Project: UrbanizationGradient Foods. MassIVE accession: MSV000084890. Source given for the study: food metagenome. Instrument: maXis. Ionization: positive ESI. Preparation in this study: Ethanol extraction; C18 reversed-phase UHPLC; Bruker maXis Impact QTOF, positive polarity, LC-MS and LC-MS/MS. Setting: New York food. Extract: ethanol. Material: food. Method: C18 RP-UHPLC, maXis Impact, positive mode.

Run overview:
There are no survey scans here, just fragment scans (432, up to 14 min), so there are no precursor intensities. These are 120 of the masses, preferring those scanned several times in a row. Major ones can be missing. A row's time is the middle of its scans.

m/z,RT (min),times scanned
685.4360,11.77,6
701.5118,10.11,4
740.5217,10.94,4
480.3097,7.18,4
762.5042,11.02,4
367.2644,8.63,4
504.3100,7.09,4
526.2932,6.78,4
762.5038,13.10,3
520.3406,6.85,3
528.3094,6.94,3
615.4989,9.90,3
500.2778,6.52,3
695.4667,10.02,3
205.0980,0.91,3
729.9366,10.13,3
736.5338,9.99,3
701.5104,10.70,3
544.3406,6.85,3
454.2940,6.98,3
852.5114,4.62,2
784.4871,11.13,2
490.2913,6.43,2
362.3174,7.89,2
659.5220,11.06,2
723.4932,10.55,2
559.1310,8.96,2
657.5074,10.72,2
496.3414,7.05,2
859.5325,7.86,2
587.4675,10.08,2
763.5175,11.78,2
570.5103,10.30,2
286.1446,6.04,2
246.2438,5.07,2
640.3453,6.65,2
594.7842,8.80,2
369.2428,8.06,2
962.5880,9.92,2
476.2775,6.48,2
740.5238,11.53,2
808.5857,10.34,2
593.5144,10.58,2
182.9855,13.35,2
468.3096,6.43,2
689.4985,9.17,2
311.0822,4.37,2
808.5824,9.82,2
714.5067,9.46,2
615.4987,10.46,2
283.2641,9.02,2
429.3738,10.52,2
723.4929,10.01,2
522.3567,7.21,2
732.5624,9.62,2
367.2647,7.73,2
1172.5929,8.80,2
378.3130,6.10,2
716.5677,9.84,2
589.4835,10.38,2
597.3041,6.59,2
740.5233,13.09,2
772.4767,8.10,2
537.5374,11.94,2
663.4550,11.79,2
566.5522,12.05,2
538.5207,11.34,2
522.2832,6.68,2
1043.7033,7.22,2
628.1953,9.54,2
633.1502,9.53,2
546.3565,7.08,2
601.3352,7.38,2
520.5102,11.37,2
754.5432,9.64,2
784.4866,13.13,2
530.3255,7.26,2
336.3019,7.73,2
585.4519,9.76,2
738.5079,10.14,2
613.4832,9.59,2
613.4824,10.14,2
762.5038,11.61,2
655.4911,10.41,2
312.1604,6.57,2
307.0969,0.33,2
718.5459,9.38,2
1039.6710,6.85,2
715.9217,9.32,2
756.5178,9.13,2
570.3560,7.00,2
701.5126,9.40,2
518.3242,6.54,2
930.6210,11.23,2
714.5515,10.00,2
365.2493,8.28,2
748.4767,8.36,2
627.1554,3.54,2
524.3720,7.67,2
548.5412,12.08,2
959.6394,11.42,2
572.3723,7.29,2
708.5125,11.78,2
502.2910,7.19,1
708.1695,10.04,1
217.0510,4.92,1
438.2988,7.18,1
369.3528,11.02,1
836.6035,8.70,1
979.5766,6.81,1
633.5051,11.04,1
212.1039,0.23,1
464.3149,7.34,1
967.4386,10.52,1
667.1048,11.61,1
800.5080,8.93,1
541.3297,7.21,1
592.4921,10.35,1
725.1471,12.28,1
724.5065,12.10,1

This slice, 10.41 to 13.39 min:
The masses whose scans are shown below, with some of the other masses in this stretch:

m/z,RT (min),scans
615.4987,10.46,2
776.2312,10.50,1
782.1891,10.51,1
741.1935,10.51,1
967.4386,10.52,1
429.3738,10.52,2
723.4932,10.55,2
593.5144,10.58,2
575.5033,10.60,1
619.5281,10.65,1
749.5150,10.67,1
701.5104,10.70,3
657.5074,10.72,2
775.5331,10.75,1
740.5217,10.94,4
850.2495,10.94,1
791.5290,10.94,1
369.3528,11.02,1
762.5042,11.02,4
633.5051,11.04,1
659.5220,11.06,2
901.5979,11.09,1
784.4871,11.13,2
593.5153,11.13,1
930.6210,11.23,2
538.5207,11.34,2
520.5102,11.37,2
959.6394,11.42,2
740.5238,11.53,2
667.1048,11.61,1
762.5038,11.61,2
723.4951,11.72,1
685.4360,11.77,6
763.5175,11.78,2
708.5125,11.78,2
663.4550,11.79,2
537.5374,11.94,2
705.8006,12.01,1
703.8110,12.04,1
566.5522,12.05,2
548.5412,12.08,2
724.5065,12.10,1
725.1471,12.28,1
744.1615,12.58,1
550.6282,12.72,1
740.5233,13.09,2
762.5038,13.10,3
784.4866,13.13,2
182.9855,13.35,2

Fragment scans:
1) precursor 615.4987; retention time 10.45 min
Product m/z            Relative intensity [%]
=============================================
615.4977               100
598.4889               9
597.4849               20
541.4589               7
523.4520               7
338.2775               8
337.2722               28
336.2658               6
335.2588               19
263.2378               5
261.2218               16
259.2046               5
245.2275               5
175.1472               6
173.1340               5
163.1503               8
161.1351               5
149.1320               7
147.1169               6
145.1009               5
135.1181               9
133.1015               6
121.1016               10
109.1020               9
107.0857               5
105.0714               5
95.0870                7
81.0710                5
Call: Small ions: 173.1340 C13H17+, 135.1181 C10H15+, 133.1015 C10H13+, 121.1016 C9H13+, 109.1020 C8H13+, 107.0857 C8H11+, 105.0714 C8H9+, 95.0870 C7H11+, 81.0710 C6H9+. Tentative formulas, best first: C34H67N2O7+ 0.41.

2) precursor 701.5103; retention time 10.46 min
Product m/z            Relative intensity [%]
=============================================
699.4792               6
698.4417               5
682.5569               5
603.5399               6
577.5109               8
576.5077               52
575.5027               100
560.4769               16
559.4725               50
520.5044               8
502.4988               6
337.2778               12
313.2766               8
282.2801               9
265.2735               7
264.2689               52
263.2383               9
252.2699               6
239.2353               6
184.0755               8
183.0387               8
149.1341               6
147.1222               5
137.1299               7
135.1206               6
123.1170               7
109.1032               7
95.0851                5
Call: Small ions: 149.1341 C11H17+, 123.1170 C9H15+.

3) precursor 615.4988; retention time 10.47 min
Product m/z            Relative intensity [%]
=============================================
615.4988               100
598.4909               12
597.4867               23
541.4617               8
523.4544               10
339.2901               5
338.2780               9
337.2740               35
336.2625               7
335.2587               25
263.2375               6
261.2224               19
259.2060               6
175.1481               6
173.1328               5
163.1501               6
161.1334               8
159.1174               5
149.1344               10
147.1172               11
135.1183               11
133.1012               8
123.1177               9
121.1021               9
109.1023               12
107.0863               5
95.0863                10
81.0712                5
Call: Small ions: 163.1501 C12H19+, 161.1334 C12H17+, 159.1174 C12H15+, 149.1344 C11H17+, 147.1172 C11H15+, 135.1183 C10H15+, 123.1177 C9H15+, 121.1021 C9H13+, 109.1023 C8H13+, 107.0863 C8H11+, 95.0863 C7H11+, 81.0712 C6H9+. Tentative formulas, best first: C37H68NaO5+ 0.08.

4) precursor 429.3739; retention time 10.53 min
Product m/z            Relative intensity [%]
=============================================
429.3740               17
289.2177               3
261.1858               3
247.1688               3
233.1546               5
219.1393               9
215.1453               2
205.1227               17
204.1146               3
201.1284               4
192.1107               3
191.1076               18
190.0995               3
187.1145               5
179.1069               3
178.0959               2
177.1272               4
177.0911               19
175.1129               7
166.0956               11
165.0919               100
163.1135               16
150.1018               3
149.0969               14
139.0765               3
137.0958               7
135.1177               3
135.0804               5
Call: Likely formula C29H48O2 ([M+H]+, ion C29H49O2+). Class: Prenol lipids.
Peak assignments: m/z 429.3740 C29H49O2+ (precursor) | m/z 233.1546 C15H21O2+ | m/z 219.1393 C14H19O2+ | m/z 205.1227 C13H17O2+ | m/z 201.1284 C14H17O+ | m/z 191.1076 C12H15O2+ | m/z 175.1129 C12H15O+ | m/z 165.0919 C10H13O2+ | m/z 163.1135 C11H15O+ | m/z 149.0969 C10H13O+

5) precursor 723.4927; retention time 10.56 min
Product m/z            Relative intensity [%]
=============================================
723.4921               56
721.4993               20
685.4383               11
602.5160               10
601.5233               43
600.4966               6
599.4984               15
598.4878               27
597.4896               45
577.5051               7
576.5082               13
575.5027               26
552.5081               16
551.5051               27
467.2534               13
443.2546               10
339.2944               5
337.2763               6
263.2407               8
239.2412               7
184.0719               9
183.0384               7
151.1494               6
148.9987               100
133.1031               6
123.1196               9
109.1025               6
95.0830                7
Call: Small ions: 151.1494 C11H19+, 133.1031 C10H13+, 109.1025 C8H13+.

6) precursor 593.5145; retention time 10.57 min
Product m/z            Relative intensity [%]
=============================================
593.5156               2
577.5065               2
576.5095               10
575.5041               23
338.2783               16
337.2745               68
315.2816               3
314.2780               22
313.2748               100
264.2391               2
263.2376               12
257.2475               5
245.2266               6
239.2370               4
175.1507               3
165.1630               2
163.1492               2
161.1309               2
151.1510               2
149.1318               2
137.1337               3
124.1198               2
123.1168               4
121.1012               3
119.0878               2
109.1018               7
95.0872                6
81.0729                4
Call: Likely formula C37H68O5 ([M+H]+, ion C37H69O5+). This scan alone may not settle the call.
Peak assignments: m/z 593.5156 C37H69O5+ (precursor) | m/z 337.2745 C21H37O3+ | m/z 313.2748 C19H37O3+ | m/z 263.2376 C18H31O+ | m/z 123.1168 C9H15+ | m/z 109.1018 C8H13+

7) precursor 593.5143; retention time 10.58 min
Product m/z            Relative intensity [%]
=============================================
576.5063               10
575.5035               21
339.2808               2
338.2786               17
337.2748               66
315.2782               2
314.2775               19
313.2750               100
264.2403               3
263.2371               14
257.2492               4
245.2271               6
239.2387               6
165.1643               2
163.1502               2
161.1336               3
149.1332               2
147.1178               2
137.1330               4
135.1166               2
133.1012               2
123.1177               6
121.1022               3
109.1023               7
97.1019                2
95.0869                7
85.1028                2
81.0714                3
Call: Tentative composition C37H69O5+.
Peak assignments: m/z 337.2748 C21H37O3+ | m/z 313.2750 C19H37O3+ | m/z 257.2492 C16H33O2+ | m/z 245.2271 C18H29+ | m/z 239.2387 C16H31O+ | m/z 137.1330 C10H17+ | m/z 123.1177 C9H15+ | m/z 109.1023 C8H13+ | m/z 95.0869 C7H11+

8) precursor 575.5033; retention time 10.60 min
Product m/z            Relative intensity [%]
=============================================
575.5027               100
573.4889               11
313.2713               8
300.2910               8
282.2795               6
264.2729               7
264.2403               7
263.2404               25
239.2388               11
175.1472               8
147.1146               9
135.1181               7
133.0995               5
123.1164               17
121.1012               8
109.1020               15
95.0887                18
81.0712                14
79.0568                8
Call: Comes out with scan 6, and the two masses fit one molecule, C37H68O5, as [M+H]+ there and [M+H-H2O]+ here. From this scan alone: Small ions: 135.1181 C10H15+, 109.1020 C8H13+, 81.0712 C6H9+.

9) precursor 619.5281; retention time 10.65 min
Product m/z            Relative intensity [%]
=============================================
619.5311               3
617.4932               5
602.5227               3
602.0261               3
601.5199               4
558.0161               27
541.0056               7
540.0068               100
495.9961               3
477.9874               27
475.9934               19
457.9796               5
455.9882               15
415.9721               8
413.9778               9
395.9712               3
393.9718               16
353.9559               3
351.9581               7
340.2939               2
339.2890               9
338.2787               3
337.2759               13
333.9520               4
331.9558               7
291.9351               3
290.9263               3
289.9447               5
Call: Tentative composition C39H71O5+. Much of the strong signal is not assigned to this ion.

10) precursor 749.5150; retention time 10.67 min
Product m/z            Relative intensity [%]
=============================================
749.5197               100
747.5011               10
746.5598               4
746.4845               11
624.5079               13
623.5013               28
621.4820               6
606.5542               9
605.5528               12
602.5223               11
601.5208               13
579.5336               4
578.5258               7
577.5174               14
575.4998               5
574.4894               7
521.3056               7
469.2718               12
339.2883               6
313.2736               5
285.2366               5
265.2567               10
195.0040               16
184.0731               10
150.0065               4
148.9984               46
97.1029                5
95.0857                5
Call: Likely formula C41H75O8P ([M+Na]+, ion C41H75NaO8P+).
Peak assignments: m/z 749.5197 C41H75NaO8P+ (precursor) | m/z 521.3056 C27H47NaO6P+ | m/z 469.2718 C23H43NaO6P+ | m/z 339.2883 C19H40NaO3+ | m/z 195.0040 C3H9NaO6P+ | m/z 148.9984 C2H7NaO4P+ | m/z 97.1029 C7H13+ | m/z 95.0857 C7H11+

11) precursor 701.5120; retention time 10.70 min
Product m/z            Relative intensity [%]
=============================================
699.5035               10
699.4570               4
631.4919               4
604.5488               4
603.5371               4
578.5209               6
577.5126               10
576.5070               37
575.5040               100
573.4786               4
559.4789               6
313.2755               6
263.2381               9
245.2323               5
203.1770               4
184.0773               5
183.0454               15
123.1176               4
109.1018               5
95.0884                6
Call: The ion is C39H74O8P+.

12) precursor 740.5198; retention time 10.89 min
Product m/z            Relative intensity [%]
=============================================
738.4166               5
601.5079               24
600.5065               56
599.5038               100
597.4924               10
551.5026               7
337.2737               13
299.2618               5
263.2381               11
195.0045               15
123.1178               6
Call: The ion is C41H75NO8P+.

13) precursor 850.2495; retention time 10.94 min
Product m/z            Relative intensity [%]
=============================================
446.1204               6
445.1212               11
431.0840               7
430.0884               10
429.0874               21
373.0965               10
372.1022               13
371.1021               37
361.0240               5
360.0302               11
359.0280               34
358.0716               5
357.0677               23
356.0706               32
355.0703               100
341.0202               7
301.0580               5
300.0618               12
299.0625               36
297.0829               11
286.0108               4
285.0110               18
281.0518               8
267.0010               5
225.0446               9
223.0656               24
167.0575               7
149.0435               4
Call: Reads as siloxane background ion.

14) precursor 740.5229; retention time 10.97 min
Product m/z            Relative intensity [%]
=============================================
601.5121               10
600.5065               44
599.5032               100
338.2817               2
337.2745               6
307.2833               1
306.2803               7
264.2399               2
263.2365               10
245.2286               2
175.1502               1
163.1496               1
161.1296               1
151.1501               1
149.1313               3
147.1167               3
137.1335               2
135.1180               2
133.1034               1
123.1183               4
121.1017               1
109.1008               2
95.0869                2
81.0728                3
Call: Fragments are those of a phosphatidylethanolamine. Mass fits PE 36:4, C41H74NO8P, as [M+H]+.
Peak assignments: m/z 337.2745 C21H37O3+ | m/z 306.2803 C20H36NO+

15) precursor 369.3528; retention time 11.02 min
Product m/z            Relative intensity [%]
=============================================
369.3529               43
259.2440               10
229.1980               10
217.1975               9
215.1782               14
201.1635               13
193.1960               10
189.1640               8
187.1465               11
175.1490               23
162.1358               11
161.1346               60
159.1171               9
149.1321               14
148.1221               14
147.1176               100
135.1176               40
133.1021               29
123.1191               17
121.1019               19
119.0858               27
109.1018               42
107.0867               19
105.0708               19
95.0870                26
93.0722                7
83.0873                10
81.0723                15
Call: [M+H-H2O]+ of C27H46O; best candidate, uncertain: Cholesterol, CC(C)CCCC(C)C1CCC2C3CC=C4CC(O)CCC4(C)C3CCC12C. Class: Steroids and steroid derivatives.
Peak assignments: m/z 369.3529 C27H45+ (precursor) | m/z 259.2440 C19H31+ | m/z 229.1980 C17H25+ | m/z 217.1975 C16H25+ | m/z 193.1960 C14H25+ | m/z 175.1490 C13H19+ | m/z 161.1346 C12H17+ | m/z 159.1171 C12H15+ | m/z 147.1176 C11H15+ | m/z 135.1176 C10H15+ | m/z 133.1021 C10H13+ | m/z 121.1019 C9H13+ | m/z 119.0858 C9H11+ | m/z 109.1018 C8H13+ | m/z 107.0867 C8H11+ | m/z 105.0708 C8H9+ | m/z 95.0870 C7H11+
Possible structures for C27H46O [M+H-H2O]+ (probability): Cholesterol, CC(C)CCCC(C)C1CCC2C3CC=C4CC(O)CCC4(C)C3CCC12C, p=59% | something else, p=41%

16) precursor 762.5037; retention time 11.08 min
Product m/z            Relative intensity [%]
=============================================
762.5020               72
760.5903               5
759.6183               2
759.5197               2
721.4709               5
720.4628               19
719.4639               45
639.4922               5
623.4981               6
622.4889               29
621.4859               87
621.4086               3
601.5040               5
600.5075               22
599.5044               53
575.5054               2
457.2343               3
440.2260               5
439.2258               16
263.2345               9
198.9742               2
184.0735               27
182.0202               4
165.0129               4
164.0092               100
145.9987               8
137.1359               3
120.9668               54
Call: Losses from the precursor: C3H6 to 720.4628, C2H8NO4P to 621.4859.

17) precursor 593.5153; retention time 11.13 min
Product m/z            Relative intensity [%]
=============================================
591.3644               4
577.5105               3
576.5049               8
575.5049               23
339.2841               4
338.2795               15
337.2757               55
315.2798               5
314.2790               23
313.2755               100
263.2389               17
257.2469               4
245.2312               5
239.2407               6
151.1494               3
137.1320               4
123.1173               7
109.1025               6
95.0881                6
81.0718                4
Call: Tentative composition C37H69O5+.
Peak assignments: m/z 575.5049 C37H67O4+ (loss of H2O) | m/z 337.2757 C21H37O3+ | m/z 313.2755 C19H37O3+ | m/z 263.2389 C18H31O+ | m/z 123.1173 C9H15+ | m/z 109.1025 C8H13+

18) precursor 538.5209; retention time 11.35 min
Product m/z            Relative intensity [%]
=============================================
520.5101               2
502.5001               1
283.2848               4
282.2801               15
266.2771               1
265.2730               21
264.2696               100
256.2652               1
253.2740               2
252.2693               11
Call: Fragments are those of a ceramide. Mass fits Cer 18:1;O2/16:0, C34H67NO3, as [M+H]+.
Peak assignments: m/z 282.2801 C18H36NO+ | m/z 264.2696 C18H34N+ | m/z 252.2693 C17H34N+

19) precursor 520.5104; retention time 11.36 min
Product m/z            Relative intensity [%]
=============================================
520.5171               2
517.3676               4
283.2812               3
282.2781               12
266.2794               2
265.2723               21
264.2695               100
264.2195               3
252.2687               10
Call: Appears at about the same time as scan 18, and together they fit one molecule, C34H67NO3, as [M+H]+ there and [M+H-H2O]+ here. Cer 18:1;O2/16:0, C34H67NO3, [M+H-H2O]+; ceramide by its class-specific fragments.
Peak assignments: m/z 520.5171 C34H66NO2+ (precursor) | m/z 264.2695 C18H34N+

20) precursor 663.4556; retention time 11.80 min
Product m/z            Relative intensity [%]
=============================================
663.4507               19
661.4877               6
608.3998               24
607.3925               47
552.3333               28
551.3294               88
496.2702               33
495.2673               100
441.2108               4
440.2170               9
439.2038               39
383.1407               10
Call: Tentative composition C42H64O4P+. The call may need more than this one scan.

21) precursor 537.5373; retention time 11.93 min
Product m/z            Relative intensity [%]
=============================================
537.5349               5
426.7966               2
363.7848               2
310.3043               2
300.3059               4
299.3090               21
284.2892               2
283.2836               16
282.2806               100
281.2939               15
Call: [M+H]+ of C34H68N2O2; a weak lead is N-[2-(hexadecanoylamino)ethyl]hexadecanamide, CCCCCCCCCCCCCCCC(=O)NCCNC(=O)CCCCCCCCCCCCCCC or something close to it. Class: Fatty Acyls.
Peak assignments: m/z 537.5349 C34H69N2O2+ (precursor) | m/z 299.3090 C18H39N2O+ | m/z 282.2806 C18H36NO+

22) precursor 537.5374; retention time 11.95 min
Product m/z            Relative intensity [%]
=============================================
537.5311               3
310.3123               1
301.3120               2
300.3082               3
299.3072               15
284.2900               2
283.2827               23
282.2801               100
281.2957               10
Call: [M+H]+ of C34H68N2O2; a weak lead is N-[2-(hexadecanoylamino)ethyl]hexadecanamide, CCCCCCCCCCCCCCCC(=O)NCCNC(=O)CCCCCCCCCCCCCCC or something close to it. Class: Fatty Acyls.
Peak assignments: m/z 299.3072 C18H39N2O+ | m/z 282.2801 C18H36NO+ | m/z 281.2957 C18H37N2+

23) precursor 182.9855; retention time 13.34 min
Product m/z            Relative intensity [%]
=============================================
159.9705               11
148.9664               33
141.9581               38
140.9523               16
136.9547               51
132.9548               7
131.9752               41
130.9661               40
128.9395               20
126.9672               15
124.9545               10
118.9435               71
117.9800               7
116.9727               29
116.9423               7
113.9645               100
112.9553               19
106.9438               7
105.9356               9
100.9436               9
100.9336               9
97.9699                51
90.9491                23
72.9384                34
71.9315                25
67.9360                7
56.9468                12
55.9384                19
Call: Reads as inorganic or metal-containing ion.

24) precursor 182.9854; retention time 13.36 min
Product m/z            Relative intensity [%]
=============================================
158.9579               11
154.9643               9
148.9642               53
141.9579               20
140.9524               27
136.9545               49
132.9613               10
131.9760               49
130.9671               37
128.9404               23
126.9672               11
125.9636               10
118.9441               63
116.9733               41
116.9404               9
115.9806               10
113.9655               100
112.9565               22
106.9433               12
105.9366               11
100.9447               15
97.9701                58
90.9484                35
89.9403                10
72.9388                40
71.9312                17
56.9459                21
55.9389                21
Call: Reads as inorganic or metal-containing ion.

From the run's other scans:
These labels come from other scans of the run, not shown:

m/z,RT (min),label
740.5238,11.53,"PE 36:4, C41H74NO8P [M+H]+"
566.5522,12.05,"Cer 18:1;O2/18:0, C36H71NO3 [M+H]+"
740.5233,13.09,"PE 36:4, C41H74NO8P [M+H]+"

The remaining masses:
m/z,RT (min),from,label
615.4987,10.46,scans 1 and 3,unknown
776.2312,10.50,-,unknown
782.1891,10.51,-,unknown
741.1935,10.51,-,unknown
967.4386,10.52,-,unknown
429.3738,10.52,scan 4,probably C29H48O2 [M+H]+
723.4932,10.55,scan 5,unknown
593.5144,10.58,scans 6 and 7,probably C37H68O5 [M+H]+
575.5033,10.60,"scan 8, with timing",probably [M+H-H2O]+ of the molecule that gives 593.5144 (C37H68O5)
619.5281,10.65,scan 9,tentatively C39H71O5+ (the spectrum may be mixed)
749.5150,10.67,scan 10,probably C41H75O8P [M+Na]+
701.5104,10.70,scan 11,probably C39H74O8P+
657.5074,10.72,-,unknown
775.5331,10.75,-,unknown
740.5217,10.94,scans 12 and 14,"PE 36:4, C41H74NO8P [M+H]+"
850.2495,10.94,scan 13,probably a siloxane background ion
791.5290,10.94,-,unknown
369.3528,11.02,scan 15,"tentatively Cholesterol, C27H46O [M+H-H2O]+"
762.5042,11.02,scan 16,unknown
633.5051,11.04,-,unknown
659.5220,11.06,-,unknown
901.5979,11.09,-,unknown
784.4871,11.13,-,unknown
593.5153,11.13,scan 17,tentatively C37H69O5+
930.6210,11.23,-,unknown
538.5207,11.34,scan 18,"Cer 18:1;O2/16:0, C34H67NO3 [M+H]+"
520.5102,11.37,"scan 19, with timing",probably [M+H-H2O]+ of the molecule that gives 538.5207 (Cer 18:1;O2/16:0)
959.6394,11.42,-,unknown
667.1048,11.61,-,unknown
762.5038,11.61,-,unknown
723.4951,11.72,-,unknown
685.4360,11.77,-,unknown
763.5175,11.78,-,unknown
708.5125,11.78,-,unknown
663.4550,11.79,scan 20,tentatively C42H64O4P+
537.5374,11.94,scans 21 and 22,"tentatively N-[2-(hexadecanoylamino)ethyl]hexadecanamide or an isomer, C34H68N2O2 [M+H]+, usually a lab contaminant"
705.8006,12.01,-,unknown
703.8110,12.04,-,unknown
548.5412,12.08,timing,probably [M+H-H2O]+ of the molecule that gives 566.5522 (Cer 18:1;O2/18:0)
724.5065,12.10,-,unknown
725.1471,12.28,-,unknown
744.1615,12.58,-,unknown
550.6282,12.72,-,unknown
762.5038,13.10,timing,probably [M+Na]+ of the molecule that gives 740.5233 (PE 36:4)
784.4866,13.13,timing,probably [M+2Na-H]+ of the molecule that gives 740.5233 (PE 36:4)
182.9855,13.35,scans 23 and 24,probably an inorganic or metal-containing ion

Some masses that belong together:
- At 10.58 min, 2 masses probably come from one molecule, C37H68O5: 593.5144 [M+H]+ and 575.5033 [M+H-H2O]+.
- At 11.34 min, 2 masses probably come from one molecule, Cer 18:1;O2/16:0 (C34H67NO3): 538.5207 [M+H]+ and 520.5102 [M+H-H2O]+.
- At 12.05 min, 2 masses probably come from one molecule, Cer 18:1;O2/18:0 (C36H71NO3): 566.5522 [M+H]+ and 548.5412 [M+H-H2O]+.
- At 13.09 min, 3 masses probably come from one molecule, PE 36:4 (C41H74NO8P): 740.5233 [M+H]+, 762.5038 [M+Na]+ and 784.4866 [M+2Na-H]+.